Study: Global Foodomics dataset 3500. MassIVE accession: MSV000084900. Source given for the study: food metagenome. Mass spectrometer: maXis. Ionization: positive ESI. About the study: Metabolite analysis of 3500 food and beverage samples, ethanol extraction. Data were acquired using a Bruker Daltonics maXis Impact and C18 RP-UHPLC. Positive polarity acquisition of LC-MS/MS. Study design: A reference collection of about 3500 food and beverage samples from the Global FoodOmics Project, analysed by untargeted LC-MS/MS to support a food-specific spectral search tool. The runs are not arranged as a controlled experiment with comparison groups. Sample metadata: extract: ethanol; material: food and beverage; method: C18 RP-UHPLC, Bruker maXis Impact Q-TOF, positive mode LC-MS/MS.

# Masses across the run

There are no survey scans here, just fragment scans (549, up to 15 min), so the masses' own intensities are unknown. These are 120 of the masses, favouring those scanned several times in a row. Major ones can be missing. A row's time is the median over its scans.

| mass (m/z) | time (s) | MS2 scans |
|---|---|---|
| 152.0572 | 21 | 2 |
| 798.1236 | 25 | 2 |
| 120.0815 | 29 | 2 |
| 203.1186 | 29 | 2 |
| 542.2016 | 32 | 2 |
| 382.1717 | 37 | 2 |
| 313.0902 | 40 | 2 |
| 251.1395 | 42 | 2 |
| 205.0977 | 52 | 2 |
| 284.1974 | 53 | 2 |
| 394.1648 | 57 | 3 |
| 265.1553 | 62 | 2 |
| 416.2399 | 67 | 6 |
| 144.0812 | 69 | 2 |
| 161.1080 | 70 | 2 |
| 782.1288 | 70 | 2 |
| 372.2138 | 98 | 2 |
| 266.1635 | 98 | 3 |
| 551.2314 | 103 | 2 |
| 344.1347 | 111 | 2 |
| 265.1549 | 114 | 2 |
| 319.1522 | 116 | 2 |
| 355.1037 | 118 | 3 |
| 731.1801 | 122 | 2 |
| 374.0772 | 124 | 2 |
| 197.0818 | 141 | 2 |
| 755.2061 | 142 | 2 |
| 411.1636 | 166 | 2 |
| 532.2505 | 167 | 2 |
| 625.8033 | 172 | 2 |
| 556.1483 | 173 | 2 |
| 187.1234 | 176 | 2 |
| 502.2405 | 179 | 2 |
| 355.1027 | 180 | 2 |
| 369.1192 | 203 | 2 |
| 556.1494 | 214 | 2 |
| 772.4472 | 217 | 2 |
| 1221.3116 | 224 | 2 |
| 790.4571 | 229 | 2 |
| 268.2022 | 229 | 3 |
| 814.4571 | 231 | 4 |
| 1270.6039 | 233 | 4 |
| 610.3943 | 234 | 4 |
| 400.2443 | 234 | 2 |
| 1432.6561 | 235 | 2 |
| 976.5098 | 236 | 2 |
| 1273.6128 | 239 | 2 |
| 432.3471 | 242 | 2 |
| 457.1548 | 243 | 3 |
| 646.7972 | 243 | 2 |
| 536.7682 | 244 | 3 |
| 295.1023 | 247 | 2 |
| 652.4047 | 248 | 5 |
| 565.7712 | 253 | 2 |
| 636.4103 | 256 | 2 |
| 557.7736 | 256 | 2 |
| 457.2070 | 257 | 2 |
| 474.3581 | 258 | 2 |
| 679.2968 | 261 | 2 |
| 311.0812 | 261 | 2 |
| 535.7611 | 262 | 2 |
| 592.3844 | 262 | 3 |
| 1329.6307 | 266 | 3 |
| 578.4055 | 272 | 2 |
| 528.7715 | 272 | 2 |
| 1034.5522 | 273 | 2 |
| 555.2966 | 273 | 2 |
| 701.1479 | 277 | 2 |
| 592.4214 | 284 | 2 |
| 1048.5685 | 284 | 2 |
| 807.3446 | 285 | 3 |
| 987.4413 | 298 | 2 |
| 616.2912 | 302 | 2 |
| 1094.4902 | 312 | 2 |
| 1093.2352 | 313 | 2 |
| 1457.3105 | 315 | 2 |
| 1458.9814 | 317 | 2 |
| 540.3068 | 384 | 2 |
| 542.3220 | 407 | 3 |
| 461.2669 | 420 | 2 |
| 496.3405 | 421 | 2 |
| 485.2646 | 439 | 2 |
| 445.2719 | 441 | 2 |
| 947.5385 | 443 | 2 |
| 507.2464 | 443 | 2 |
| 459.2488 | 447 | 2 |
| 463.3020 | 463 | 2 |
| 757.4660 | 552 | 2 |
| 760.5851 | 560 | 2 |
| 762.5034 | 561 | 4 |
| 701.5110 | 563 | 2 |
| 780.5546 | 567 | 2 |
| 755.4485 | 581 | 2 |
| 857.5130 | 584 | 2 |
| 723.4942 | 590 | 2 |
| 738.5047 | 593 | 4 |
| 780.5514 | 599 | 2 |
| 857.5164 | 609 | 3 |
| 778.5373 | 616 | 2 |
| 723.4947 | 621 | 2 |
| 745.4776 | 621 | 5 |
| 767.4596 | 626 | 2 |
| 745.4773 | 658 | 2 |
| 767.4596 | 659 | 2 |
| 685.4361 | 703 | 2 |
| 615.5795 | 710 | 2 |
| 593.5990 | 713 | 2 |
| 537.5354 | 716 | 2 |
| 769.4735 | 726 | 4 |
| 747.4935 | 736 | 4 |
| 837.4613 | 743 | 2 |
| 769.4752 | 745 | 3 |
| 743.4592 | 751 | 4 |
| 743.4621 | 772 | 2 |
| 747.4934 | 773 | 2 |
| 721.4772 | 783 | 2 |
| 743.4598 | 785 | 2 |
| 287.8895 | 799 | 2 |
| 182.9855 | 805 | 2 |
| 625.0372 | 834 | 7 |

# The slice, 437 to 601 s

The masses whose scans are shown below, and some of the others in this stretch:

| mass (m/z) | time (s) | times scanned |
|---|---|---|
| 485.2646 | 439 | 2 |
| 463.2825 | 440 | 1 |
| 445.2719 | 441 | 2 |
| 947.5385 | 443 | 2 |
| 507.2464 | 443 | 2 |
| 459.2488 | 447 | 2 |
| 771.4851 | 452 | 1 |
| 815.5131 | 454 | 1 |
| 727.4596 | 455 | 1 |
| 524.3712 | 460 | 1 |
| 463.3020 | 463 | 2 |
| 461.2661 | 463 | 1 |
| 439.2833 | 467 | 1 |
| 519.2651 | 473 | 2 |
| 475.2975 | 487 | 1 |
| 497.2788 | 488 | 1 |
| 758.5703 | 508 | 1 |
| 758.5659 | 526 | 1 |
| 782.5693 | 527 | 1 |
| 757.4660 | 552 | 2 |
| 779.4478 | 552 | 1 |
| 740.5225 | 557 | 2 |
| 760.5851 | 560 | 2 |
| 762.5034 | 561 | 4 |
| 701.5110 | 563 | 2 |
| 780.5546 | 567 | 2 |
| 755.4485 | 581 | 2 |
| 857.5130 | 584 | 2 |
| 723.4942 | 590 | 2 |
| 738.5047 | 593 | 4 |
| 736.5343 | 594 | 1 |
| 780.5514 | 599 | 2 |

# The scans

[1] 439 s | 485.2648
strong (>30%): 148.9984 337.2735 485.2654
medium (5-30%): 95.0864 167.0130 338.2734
Assigned product ions: 148.9984 C2H7NaO4P+, 95.0864 C7H11+. Tentatively CCCCCC=CCC=CCCCCCCCC(=O)OCC(O)COP(=O)(O)OCC or a related isomer (C23H43O7P, [M+Na]+). Confidence 0.52.
Structure candidates for C23H43O7P [M+Na]+, most likely first:
- CCCCCC=CCC=CCCCCCCCC(=O)OCC(O)COP(=O)(O)OCC: 0.35
- CCCCCC=CCC=CCCCCCCCC(=O)OCC(O)COP(=O)(OC)OC (in silico): 0.07
- none of these: 0.58

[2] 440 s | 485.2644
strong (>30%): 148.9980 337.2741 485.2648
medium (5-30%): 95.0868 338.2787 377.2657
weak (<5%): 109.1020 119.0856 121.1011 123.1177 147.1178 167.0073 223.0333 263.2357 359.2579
Assigned ions: 377.2657 C21H38NaO4+, 359.2579 C21H36NaO3+, 148.9980 C2H7NaO4P+, 147.1178 C11H15+, 109.1020 C8H13+, 95.0868 C7H11+. Tentatively CCCCCC=CCC=CCCCCCCCC(=O)OCC(O)COP(=O)(O)OCC or a related isomer (C23H43O7P, [M+Na]+). Confidence 0.52.
Structure candidates for C23H43O7P [M+Na]+, most likely first:
- CCCCCC=CCC=CCCCCCCCC(=O)OCC(O)COP(=O)(O)OCC: 0.35
- CCCCCC=CCC=CCCCCCCCC(=O)OCC(O)COP(=O)(OC)OC (in silico): 0.07
- none of these: 0.58

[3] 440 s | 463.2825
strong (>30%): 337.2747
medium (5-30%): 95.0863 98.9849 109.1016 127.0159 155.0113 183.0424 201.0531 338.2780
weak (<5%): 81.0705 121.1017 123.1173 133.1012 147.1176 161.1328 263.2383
Comes out with scan 1, and the two masses fit one molecule, C23H43O7P, as [M+Na]+ there and [M+H]+ here. Fragments: 337.2747 C21H37O3+, 127.0159 C2H8O4P+. Tentatively CCCCCC=CCC=CCCCCCCCC(=O)OCC(O)COP(=O)(O)OCC or a related isomer (C23H43O7P, [M+H]+). Confidence 0.53. Likely class: Glycerophospholipids.
Structure candidates for C23H43O7P [M+H]+, most likely first:
- CCCCCC=CCC=CCCCCCCCC(=O)OCC(O)COP(=O)(O)OCC: 0.41
- CCCCCC=CCC=CCCCCCCCC(=O)OC(CO)COP(=O)(O)OCC (in silico): 0.05
- none of these: 0.54

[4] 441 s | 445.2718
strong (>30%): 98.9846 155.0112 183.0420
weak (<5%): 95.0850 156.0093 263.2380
Formula candidates: C23H42O6P+ 0.66. If right, neutral C23H41O6P, [M+H]+. Assuming C23H42O6P+: fragment formulas: 263.2380 C18H31O+, 183.0420 C5H12O5P+, 155.0112 C3H8O5P+, 98.9846 H4O4P+.

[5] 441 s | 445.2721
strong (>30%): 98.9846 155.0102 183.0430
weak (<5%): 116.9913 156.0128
Formula candidates: C23H42O6P+ 0.42.

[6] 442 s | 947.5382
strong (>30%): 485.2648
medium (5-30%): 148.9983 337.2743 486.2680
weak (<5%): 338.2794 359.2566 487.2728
Appears at about the same time as scan 1, and together they fit one molecule, C23H43O7P, as [M+Na]+ there and [2M+Na]+ here. So this ion is probably C46H86NaO14P2+.

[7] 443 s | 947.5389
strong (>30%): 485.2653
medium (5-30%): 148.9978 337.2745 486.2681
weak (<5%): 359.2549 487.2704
Appears at about the same time as scan 1, and together they fit one molecule, C23H43O7P, as [M+Na]+ there and [2M+Na]+ here. So this ion is probably C46H86NaO14P2+.

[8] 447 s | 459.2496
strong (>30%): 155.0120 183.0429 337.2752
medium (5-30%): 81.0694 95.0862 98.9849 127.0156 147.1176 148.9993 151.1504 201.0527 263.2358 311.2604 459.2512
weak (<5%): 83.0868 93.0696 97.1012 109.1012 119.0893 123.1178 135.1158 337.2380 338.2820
Tentative composition C21H41NaO7P+. This ion alone may not settle the call.

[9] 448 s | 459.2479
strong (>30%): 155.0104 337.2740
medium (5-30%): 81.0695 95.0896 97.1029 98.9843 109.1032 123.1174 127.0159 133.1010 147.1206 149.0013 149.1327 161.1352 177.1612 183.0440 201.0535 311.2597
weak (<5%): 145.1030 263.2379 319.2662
Tentative composition C21H41NaO7P+. This ion alone may not settle the call. Confidence 0.56.

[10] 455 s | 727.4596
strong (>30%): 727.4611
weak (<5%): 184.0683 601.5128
Tentative composition C37H68NaO12+. This ion alone may not settle the call.

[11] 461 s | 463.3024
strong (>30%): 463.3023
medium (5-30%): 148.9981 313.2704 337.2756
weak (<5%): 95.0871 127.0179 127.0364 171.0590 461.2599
Tentative composition C25H44NaO6+. This ion alone may not settle the call.

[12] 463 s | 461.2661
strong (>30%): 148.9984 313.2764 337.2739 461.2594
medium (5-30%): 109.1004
Peaks explained: 313.2764 C19H37O3+, 148.9984 C2H7NaO4P+. Likely formula C21H43O7P ([M+Na]+, ion C21H43NaO7P+). Confidence 0.81.
Structure candidates for C21H43O7P [M+Na]+, most likely first:
- CCCCCCCCCCCCCCCC(=O)OCC(O)COP(=O)(O)OCC: 0.47
- CCCCCCCCCCCCCCCC(=O)OCC(O)COP(=O)(OC)OC: 0.10
- none of these: 0.43

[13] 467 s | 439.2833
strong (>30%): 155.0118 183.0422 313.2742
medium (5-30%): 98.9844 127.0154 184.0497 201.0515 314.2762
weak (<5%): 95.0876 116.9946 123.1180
Appears at about the same time as scan 12, and the two masses fit one molecule, C21H43O7P, as [M+Na]+ there and [M+H]+ here. Fragment formulas: 313.2742 C19H37O3+, 183.0422 C5H12O5P+, 155.0118 C3H8O5P+. Tentatively CCCCCCCCCCCCCCCC(=O)OCC(O)COP(=O)(O)OCC or a related isomer (C21H43O7P, [M+H]+). Confidence 0.69.

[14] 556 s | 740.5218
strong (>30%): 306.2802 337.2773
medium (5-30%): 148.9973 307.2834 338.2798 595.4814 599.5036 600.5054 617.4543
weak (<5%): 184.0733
Mass differences fit C2H8NO4P to 599.5036. Fragments: 617.4543 C34H66O7P+, 599.5036 C39H67O4+, 306.2802 C20H36NO+, 184.0733 C5H15NO4P+. Likely formula C41H74NO8P ([M+H]+, ion C41H75NO8P+). Confidence 0.98.

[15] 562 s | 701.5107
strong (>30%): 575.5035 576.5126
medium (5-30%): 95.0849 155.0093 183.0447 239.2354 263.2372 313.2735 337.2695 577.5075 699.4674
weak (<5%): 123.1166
Fragment formulas: 575.5035 C37H67O4+, 313.2735 C19H37O3+, 95.0849 C7H11+. Likely formula C39H73O8P ([M+H]+, ion C39H74O8P+). Confidence 0.98. Likely class: Glycerophospholipids.

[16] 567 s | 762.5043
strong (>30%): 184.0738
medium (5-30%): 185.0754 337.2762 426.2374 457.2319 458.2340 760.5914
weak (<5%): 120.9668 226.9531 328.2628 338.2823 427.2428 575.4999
Appears at about the same time as scan 14, and together they fit one molecule, C41H74NO8P, as [M+H]+ there and [M+Na]+ here. The ion is then C41H74NNaO8P+.

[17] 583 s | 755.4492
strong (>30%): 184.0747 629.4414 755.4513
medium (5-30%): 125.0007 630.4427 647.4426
Formula candidates: C45H64NaO8+ 0.11.

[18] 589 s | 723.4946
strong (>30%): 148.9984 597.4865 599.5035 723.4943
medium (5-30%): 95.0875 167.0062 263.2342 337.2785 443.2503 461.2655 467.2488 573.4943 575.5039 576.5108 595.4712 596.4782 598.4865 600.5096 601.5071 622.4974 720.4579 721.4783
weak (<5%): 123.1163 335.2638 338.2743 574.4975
Fragment formulas: 599.5035 C37H68NaO4+, 263.2342 C16H32NaO+, 148.9984 C2H7NaO4P+. Tentatively CCCCCC=CCC=CCCCCCCCC(=O)OCC(COP(=O)(O)OCC)OC(=O)CCCCCCCCCCCCCCC or a related isomer (C39H73O8P, [M+Na]+). Confidence 0.52.

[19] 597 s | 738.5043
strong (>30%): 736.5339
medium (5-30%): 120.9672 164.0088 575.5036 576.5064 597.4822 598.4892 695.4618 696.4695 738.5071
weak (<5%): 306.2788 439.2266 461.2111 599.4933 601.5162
Mass differences fit C2H8NO4P to 597.4822. Fragment formulas: 695.4618 C37H69NaO8P+, 164.0088 C2H8NNaO4P+. Tentative composition C39H74NNaO8P+.

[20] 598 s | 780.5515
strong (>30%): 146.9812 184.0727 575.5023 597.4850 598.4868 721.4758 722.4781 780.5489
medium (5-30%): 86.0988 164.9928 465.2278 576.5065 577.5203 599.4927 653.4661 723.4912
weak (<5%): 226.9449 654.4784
Mass differences fit C3H9N to 721.4758. Fragments: 721.4758 C39H71NaO8P+, 146.9812 C2H5NaO4P+. Likely formula C42H80NO8P ([M+Na]+, ion C42H80NNaO8P+). Confidence 0.74.

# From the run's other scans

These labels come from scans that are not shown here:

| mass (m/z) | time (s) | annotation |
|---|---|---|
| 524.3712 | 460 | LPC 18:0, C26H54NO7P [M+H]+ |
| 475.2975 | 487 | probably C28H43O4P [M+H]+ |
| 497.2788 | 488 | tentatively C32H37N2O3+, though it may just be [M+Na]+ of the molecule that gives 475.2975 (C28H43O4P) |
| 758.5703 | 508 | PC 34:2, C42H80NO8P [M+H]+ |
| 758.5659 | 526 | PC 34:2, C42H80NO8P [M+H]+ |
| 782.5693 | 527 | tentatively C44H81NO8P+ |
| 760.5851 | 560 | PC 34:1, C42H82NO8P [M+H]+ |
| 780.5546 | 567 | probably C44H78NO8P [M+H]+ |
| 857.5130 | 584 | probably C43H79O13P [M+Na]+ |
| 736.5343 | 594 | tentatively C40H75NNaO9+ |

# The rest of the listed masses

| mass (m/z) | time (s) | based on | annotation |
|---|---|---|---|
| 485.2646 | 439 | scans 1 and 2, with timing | probably [M+Na]+ of the molecule that gives 463.2825 (tentatively CCCCCC=CCC=CCCCCCCCC(=O)OCC(O)COP(=O)(O)OCC or an isomer) |
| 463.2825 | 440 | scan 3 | tentatively CCCCCC=CCC=CCCCCCCCC(=O)OCC(O)COP(=O)(O)OCC or an isomer, C23H43O7P [M+H]+ |
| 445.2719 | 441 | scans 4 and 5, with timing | probably [M+H-H2O]+ of the molecule that gives 463.2825 (tentatively CCCCCC=CCC=CCCCCCCCC(=O)OCC(O)COP(=O)(O)OCC or an isomer) |
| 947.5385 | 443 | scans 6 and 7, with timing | probably [2M+Na]+ of the molecule that gives 463.2825 (tentatively CCCCCC=CCC=CCCCCCCCC(=O)OCC(O)COP(=O)(O)OCC or an isomer) |
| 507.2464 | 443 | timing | probably [M+2Na-H]+ of the molecule that gives 463.2825 (tentatively CCCCCC=CCC=CCCCCCCCC(=O)OCC(O)COP(=O)(O)OCC or an isomer) |
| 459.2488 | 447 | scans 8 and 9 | tentatively C21H41NaO7P+ |
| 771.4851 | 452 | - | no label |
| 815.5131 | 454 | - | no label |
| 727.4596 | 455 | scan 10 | tentatively C37H68NaO12+ |
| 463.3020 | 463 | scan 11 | tentatively C25H44NaO6+ |
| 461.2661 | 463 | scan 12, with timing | probably [M+Na]+ of the molecule that gives 439.2833 (tentatively CCCCCCCCCCCCCCCC(=O)OCC(O)COP(=O)(O)OCC or an isomer) |
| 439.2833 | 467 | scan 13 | tentatively CCCCCCCCCCCCCCCC(=O)OCC(O)COP(=O)(O)OCC or an isomer, C21H43O7P [M+H]+ |
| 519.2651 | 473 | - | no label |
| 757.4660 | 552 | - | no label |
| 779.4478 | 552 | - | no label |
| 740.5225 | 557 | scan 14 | probably C41H74NO8P [M+H]+ |
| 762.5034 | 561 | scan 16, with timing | probably [M+Na]+ of the molecule that gives 740.5225 (C41H74NO8P) |
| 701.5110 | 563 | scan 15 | probably C39H73O8P [M+H]+ |
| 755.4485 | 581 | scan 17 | no label |
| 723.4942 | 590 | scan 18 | tentatively CCCCCC=CCC=CCCCCCCCC(=O)OCC(COP(=O)(O)OCC)OC(=O)CCCCCCCCCCCCCCC or an isomer, C39H73O8P [M+Na]+ |
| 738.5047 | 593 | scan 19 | tentatively C39H74NNaO8P+ |
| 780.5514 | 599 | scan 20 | probably C42H80NO8P [M+Na]+ |

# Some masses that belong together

- At 440 s, 5 masses probably come from one molecule, tentatively CCCCCC=CCC=CCCCCCCCC(=O)OCC(O)COP(=O)(O)OCC or an isomer (C23H43O7P): 463.2825 [M+H]+, 485.2646 [M+Na]+, 445.2719 [M+H-H2O]+, 507.2464 [M+2Na-H]+ and 947.5385 [2M+Na]+.
- At 467 s, 2 masses probably come from one molecule, tentatively CCCCCCCCCCCCCCCC(=O)OCC(O)COP(=O)(O)OCC or an isomer (C21H43O7P): 439.2833 [M+H]+ and 461.2661 [M+Na]+.
- At 557 s, 2 masses probably come from one molecule, C41H74NO8P: 740.5225 [M+H]+ and 762.5034 [M+Na]+.